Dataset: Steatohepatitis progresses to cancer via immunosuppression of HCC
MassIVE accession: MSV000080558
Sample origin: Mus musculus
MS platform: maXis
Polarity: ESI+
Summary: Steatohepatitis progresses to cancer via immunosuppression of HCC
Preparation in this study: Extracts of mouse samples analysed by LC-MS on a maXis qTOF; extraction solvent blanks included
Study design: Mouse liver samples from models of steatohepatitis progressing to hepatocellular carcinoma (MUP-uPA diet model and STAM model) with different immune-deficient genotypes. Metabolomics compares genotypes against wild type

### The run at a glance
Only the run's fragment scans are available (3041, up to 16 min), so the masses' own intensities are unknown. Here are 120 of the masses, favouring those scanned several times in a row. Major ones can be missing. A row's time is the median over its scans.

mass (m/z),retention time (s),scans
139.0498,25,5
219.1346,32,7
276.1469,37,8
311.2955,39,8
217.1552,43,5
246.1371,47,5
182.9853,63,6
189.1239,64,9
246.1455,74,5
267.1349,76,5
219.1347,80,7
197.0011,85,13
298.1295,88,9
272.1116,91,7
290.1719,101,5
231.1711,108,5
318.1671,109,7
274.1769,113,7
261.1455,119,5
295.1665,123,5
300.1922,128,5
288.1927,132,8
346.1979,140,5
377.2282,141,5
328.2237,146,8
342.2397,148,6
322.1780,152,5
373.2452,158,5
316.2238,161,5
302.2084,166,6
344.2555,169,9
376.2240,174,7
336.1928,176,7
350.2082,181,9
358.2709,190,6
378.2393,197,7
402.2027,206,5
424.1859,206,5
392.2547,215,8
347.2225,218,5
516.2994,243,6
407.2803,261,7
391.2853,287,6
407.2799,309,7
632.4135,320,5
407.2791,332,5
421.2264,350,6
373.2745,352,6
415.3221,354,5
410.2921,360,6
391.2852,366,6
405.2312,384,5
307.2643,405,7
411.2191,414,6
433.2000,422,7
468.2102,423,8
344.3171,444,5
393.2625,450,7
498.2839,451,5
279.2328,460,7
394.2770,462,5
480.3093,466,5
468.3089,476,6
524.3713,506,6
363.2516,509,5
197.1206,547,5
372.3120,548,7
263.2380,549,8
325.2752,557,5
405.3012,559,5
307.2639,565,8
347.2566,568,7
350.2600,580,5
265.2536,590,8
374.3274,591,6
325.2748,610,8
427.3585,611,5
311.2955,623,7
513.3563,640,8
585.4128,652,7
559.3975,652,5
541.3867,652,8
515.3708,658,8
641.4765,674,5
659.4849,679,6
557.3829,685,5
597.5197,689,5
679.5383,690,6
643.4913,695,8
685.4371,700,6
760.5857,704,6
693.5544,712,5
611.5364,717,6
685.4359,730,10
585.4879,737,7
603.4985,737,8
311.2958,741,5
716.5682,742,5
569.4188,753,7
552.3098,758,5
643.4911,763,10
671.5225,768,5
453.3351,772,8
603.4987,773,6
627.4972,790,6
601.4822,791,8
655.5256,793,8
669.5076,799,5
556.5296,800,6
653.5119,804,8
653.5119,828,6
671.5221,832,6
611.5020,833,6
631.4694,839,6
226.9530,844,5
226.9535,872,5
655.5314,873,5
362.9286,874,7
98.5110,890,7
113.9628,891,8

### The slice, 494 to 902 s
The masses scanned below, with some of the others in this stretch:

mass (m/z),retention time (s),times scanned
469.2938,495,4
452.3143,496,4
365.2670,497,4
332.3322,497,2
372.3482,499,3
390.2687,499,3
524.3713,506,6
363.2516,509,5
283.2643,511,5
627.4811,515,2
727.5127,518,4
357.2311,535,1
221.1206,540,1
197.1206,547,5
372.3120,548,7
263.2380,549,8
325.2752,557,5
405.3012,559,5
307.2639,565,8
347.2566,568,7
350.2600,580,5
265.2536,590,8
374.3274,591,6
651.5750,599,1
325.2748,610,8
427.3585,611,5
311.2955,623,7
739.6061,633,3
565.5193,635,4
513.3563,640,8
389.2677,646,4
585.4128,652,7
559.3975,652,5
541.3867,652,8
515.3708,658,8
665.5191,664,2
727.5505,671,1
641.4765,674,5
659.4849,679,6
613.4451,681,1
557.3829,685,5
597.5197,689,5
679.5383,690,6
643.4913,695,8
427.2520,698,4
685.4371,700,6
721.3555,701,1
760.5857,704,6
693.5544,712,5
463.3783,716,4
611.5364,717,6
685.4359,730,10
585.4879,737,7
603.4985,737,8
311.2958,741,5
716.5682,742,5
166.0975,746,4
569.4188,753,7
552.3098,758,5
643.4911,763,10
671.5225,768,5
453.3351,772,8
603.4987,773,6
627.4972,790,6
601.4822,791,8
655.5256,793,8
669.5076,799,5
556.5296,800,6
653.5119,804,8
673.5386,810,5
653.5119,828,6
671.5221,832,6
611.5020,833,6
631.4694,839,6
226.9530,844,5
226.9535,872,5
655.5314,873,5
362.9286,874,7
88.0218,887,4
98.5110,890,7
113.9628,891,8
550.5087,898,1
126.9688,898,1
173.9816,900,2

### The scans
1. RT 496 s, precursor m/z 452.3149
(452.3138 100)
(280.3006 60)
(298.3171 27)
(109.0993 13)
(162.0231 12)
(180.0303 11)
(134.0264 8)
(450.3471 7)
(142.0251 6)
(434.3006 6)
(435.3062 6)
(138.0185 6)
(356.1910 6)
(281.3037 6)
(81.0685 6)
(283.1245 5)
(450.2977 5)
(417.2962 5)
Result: Ion formula probably C22H47NO6P+.

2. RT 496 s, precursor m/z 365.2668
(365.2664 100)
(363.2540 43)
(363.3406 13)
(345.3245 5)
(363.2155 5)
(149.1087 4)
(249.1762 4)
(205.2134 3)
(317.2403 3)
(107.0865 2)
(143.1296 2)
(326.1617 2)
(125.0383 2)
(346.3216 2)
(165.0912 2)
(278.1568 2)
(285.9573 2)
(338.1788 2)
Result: Ion formula probably C20H38NaO4+. Another ion of the same compound would help confirm this.

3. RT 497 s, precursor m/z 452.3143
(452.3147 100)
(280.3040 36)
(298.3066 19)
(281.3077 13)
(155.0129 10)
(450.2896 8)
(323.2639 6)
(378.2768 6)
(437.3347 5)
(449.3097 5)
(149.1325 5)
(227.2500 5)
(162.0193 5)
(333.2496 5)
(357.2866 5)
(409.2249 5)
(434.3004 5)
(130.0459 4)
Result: Mass differences fit H2O to 434.3004. Fragments with one fitting formula: 149.1325 C11H17+. No formula scored well. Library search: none.

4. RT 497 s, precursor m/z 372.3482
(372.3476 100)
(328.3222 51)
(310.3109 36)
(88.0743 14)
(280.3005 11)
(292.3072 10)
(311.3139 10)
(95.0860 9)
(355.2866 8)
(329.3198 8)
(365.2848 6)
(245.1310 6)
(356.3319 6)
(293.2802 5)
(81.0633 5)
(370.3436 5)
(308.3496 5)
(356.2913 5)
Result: Ion formula probably C22H46NO3+.

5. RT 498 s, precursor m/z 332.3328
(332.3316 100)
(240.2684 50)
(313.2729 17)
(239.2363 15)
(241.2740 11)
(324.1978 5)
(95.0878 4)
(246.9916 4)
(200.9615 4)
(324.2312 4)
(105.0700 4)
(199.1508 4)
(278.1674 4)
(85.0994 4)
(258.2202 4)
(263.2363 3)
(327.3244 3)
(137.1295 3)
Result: Tentatively Benzyl-dimethyl-tetradecylammonium, CCCCCCCCCCCCCC[N+](C)(C)Cc1ccccc1 or a related isomer (C23H42N, [M]+). Estimated probability 0.54. Likely class: Benzene and substituted derivatives. A better scan would help confirm this.
Peak assignments: 332.3316 precursor | 240.2684 C16H34N+ loss of C7H8 | 105.0700 C8H9+

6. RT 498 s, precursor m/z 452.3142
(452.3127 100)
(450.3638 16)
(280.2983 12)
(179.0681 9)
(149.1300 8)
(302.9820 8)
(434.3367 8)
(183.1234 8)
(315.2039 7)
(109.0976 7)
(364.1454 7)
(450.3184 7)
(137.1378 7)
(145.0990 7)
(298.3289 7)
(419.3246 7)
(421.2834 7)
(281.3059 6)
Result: Ion formula probably C22H47NO6P+. A better scan would help confirm this.

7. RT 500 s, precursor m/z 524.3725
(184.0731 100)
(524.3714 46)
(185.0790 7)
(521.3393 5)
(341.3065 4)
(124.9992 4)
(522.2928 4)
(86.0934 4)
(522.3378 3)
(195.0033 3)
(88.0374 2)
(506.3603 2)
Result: Composition C26H55NO7P+; not identified further. A better scan would help confirm this. Estimated probability 0.98.
Peak assignments: 524.3714 precursor | 184.0731 C5H15NO4P+

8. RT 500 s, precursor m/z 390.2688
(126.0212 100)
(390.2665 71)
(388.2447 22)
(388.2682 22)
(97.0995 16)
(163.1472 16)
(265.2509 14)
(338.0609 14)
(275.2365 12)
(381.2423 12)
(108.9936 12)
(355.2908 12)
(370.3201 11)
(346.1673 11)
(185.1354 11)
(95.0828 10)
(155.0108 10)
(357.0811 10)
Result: Tentatively the lipid FA 18:1 amide of taurine (C20H39NO4S, [M+H]+).

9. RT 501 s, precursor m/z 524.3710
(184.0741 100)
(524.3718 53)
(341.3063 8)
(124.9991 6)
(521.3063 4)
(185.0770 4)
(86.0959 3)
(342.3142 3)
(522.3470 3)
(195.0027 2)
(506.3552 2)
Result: Composition C26H55NO7P+; not identified further. Estimated probability 0.98. Likely class: Glycerophospholipids. A better scan would help confirm this.
Peak assignments: 524.3718 precursor | 124.9991 C2H6O4P+

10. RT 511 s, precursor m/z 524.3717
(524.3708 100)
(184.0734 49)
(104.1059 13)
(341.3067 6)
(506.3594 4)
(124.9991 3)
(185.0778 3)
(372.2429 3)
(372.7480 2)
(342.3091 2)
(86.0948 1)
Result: lysophosphatidylcholine; LPC 18:0; C26H54NO7P; [M+H]+. The spectrum gives chain length, not branching or attachment site.
Peak assignments: 524.3708 precursor | 506.3594 C26H53NO6P+ loss of H2O | 341.3067 C24H39N+• | 184.0734 C5H15NO4P+ | 124.9991 C2H6O4P+ | 104.1059 C5H14NO+

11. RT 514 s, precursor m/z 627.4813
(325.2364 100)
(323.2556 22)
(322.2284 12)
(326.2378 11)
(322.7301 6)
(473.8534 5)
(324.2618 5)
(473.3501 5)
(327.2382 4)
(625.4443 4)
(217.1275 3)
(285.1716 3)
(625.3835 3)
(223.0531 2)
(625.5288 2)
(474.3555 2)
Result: Composition C34H68NaO8+; not identified further. Estimated probability 0.99. Likely class: Glycerolipids.
Peak assignments: 325.2364 C19H33O4+

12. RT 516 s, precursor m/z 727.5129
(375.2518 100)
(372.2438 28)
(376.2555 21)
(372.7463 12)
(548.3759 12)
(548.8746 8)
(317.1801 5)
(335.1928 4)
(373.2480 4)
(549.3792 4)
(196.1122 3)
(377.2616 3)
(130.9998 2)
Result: Composition C42H72NaO8+; not identified further. Estimated probability 0.96.
Peak assignments: 375.2518 C23H35O4+ | 372.2438 C27H32O+•

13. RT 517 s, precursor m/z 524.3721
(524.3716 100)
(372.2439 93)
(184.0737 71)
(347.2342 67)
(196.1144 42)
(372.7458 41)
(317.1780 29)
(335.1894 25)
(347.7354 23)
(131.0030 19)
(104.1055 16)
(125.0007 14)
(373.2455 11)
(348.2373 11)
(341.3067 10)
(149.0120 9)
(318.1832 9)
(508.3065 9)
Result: Lipid: LPC 18:0 (C26H54NO7P, [M+H]+).
Peak assignments: 524.3716 precursor | 347.2342 C18H36O4P+ loss of C8H19NO3 | 341.3067 C24H39N+•

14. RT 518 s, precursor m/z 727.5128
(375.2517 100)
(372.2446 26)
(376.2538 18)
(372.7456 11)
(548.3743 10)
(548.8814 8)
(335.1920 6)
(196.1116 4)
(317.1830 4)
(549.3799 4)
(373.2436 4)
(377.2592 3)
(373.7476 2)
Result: Composition C42H72NaO8+; not identified further. Estimated probability 0.96.
Peak assignments: 375.2517 C23H35O4+ | 372.2446 C27H32O+•

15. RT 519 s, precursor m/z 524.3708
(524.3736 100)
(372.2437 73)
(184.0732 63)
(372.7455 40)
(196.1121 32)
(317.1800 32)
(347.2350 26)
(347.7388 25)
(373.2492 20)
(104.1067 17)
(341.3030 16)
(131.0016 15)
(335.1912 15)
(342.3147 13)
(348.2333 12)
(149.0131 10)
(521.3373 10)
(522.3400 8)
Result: Fragments are those of a lysophosphatidylcholine. Mass fits LPC 18:0, C26H54NO7P, as [M+H]+.
Peak assignments: 524.3736 precursor | 342.3147 C24H40N+ | 341.3030 C21H41O3+ loss of C5H14NO4P | 196.1121 C14H14N+ | 184.0732 C5H15NO4P+ | 104.1067 C5H14NO+

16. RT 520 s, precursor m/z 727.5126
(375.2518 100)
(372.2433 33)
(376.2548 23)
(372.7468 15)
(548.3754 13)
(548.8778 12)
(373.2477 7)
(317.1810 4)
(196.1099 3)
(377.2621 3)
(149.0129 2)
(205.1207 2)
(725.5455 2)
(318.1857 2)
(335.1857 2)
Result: Composition C42H72NaO8+; not identified further. Estimated probability 0.96.
Peak assignments: 375.2518 C23H35O4+ | 372.2433 C27H32O+•

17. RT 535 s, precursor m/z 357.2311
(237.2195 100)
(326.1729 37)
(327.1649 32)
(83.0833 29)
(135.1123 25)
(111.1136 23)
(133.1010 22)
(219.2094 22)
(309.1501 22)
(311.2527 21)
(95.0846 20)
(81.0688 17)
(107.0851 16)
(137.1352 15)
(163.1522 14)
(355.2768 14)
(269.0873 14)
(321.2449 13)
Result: Fragments with one fitting formula: 135.1123 C5H15N2O2+, 133.1010 C10H13+, 107.0851 C8H11+, 95.0846 C7H11+. No formula scored well. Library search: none.

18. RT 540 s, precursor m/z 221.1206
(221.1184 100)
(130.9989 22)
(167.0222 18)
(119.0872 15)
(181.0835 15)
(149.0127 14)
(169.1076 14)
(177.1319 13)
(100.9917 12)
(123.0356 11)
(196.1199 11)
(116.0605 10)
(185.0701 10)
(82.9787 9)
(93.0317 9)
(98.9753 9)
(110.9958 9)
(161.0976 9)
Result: Mass differences fit C2H4O2 to 161.0976. No formula scored well. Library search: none.

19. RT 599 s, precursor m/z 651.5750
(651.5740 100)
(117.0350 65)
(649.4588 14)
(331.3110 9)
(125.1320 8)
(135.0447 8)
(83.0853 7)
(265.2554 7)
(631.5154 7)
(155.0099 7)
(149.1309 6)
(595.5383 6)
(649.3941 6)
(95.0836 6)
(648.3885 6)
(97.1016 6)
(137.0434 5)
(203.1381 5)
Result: Fragments with one fitting formula: 125.1320 C9H17+, 83.0853 C6H11+. No formula scored well. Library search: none.

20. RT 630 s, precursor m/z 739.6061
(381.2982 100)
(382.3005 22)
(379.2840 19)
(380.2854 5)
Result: Composition C42H84NaO8+; not identified further. Estimated probability 0.95.
Peak assignments: 381.2982 C23H41O4+ | 379.2840 C23H39O4+

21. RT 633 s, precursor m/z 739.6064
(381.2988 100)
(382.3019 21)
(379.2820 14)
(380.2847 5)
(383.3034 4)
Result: Composition C42H84NaO8+; not identified further. Estimated probability 0.95.
Peak assignments: 381.2988 C23H41O4+

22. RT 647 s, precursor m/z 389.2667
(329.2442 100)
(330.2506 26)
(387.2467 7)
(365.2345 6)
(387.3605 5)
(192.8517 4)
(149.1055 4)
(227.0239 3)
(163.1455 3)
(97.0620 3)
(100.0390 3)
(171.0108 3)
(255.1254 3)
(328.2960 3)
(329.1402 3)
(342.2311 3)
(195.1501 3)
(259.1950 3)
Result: Likely formula C22H38O4 ([M+Na]+, ion C22H38NaO4+). Estimated probability 0.92. Likely class: Prenol lipids.
Peak assignments: 329.2442 C20H34NaO2+ loss of C2H4O2
Possible structures for C22H38O4 [M+Na]+ (probability): CC(=O)OC1(C)CCC2C(C)(C)CCCC2(C)C1CCC(C)CC(=O)O: 0.31 | CC(=O)OC(C)CCC1C(C)(OC(C)=O)CCC2C(C)(C)CCCC21C: 0.06 | other: 0.63

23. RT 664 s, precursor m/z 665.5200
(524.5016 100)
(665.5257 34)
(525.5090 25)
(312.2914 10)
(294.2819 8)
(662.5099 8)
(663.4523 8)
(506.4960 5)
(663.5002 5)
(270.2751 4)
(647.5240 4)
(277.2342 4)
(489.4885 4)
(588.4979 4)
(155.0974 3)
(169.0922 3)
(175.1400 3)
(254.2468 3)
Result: Likely formula C35H73N2O7P ([M+H]+, ion C35H74N2O7P+). Estimated probability 0.93.
Peak assignments: 665.5257 precursor | 524.5016 C33H66NO3+ loss of C2H8NO4P

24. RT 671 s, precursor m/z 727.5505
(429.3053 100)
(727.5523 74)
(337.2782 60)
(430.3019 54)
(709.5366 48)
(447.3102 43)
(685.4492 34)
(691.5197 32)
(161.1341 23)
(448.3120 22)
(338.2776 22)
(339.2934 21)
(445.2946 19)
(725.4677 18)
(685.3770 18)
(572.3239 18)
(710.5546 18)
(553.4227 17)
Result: Mass differences fit H2O to 709.5366. No formula scored well. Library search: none.

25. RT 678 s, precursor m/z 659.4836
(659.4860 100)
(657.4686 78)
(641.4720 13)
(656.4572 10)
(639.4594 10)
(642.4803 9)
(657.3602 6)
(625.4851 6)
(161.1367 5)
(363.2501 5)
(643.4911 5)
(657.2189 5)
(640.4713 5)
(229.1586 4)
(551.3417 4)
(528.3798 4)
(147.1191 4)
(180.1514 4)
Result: Candidate ion formulas, none certain: C35H67N2O9+, score 0.15. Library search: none.

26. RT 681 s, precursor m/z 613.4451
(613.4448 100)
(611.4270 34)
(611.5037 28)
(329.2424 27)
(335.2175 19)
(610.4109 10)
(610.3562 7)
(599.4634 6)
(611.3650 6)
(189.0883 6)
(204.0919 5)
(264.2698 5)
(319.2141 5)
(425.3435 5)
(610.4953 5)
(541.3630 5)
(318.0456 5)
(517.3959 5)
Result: Ion formula probably C36H62NaO6+.

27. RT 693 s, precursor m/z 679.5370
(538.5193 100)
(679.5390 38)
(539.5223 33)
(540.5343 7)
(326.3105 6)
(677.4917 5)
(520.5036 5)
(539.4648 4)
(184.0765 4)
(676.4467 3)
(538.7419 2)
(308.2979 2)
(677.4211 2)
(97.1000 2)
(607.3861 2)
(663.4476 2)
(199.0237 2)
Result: Probably PE-Cer 34:0;O3, C36H75N2O7P, as [M+H]+. A better scan would help confirm this. Estimated probability 0.81.
Peak assignments: 679.5390 precursor | 540.5343 C34H70NO3+ loss of C2H6NO4P | 538.5193 C34H68NO3+ loss of C2H8NO4P

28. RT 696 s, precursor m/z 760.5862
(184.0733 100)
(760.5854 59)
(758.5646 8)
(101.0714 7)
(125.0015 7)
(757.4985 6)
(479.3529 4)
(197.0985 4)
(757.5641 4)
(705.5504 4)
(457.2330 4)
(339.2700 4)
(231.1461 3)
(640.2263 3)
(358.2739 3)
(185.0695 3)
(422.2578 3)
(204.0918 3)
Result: Lipid: PC 34:1 (C42H82NO8P, [M+H]+).
Peak assignments: 760.5854 precursor | 184.0733 C5H15NO4P+

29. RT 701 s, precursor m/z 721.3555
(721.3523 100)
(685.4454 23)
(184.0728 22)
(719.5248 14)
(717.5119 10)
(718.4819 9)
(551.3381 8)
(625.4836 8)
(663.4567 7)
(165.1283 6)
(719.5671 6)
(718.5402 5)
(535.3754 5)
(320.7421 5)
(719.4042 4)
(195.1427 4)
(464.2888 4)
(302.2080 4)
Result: No formula scored well. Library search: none.

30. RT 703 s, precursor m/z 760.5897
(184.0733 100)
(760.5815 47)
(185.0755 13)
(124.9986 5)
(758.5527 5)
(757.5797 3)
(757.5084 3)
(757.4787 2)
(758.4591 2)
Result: Lipid: PC 34:1 (C42H82NO8P, [M+H]+).
Peak assignments: 760.5815 precursor | 184.0733 C5H15NO4P+ | 124.9986 C2H6O4P+

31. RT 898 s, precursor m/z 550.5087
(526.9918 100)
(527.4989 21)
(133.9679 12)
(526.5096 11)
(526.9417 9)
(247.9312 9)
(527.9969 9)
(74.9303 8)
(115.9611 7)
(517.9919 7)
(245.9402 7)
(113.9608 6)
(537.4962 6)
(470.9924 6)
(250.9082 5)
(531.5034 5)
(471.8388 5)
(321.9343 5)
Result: Reads as inorganic or metal-containing ion. Estimated probability 0.65.

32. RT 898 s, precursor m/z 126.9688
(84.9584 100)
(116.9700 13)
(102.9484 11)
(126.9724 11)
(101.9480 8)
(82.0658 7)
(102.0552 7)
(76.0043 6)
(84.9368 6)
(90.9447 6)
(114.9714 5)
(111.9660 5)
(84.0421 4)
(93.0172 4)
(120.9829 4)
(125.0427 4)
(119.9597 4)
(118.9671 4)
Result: Reads as inorganic or metal-containing ion. Estimated probability 0.65.

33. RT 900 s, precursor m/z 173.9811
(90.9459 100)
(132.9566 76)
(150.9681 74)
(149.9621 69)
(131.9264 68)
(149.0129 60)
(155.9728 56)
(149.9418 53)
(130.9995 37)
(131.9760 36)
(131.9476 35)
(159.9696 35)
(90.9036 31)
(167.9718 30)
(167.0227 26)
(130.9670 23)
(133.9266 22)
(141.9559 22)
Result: Reads as inorganic or metal-containing ion. Estimated probability 0.65.

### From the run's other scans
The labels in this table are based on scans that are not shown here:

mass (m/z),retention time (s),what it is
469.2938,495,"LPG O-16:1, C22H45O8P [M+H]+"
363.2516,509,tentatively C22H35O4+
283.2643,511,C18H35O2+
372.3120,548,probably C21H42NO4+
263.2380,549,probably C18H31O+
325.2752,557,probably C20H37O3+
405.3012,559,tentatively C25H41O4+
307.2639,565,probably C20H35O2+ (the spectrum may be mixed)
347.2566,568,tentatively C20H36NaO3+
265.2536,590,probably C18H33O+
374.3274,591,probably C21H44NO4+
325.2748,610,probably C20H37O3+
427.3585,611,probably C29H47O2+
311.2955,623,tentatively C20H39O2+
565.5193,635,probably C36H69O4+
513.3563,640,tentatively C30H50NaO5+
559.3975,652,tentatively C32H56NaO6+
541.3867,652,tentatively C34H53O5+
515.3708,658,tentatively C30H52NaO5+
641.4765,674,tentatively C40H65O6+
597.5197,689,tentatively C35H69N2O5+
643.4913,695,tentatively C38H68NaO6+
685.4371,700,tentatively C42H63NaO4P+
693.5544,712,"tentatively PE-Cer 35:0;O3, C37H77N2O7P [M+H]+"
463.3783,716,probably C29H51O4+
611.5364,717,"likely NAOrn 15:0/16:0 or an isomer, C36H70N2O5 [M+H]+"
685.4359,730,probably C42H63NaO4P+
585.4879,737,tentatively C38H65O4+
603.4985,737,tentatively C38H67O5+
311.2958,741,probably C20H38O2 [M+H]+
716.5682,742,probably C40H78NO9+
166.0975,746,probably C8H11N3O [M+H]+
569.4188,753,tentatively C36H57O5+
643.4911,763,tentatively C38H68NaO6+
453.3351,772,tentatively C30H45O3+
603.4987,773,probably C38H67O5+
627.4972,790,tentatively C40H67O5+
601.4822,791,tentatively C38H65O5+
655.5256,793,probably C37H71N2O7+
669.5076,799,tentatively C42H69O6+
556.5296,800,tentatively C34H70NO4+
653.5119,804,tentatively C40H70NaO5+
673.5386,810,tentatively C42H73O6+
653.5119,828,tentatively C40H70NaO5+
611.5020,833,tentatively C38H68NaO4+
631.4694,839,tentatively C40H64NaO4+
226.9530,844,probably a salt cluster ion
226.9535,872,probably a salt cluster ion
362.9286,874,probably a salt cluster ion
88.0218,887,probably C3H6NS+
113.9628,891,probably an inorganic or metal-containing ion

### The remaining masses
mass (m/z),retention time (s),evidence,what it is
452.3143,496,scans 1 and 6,tentatively C22H47NO6P+
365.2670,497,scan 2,tentatively C20H38NaO4+
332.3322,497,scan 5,"tentatively Benzyl-dimethyl-tetradecylammonium or an isomer, C23H42N [M]+, usually a lab contaminant"
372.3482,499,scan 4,tentatively C22H46NO3+
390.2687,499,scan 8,"tentatively FA 18:1 amide of taurine, C20H39NO4S [M+H]+"
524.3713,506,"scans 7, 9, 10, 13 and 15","LPC 18:0, C26H54NO7P [M+H]+"
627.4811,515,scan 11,C34H68NaO8+
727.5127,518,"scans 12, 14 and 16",C42H72NaO8+
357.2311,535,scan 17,no label
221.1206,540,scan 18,no label
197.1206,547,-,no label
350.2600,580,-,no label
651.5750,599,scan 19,no label
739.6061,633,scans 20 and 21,C42H84NaO8+
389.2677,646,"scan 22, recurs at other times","probably C22H38O4 [M+Na]+ (perhaps background, or a peak's tail)"
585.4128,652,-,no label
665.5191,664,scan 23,probably C35H73N2O7P [M+H]+
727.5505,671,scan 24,no label
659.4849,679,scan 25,no label
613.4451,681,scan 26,tentatively C36H62NaO6+
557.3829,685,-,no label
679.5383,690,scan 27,"likely PE-Cer 34:0;O3, C36H75N2O7P [M+H]+"
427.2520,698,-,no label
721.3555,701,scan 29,no label
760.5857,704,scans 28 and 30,"PC 34:1, C42H82NO8P [M+H]+"
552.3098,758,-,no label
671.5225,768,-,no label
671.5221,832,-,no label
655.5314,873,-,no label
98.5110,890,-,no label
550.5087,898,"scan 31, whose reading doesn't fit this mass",no label
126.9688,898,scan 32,probably an inorganic or metal-containing ion
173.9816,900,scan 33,probably an inorganic or metal-containing ion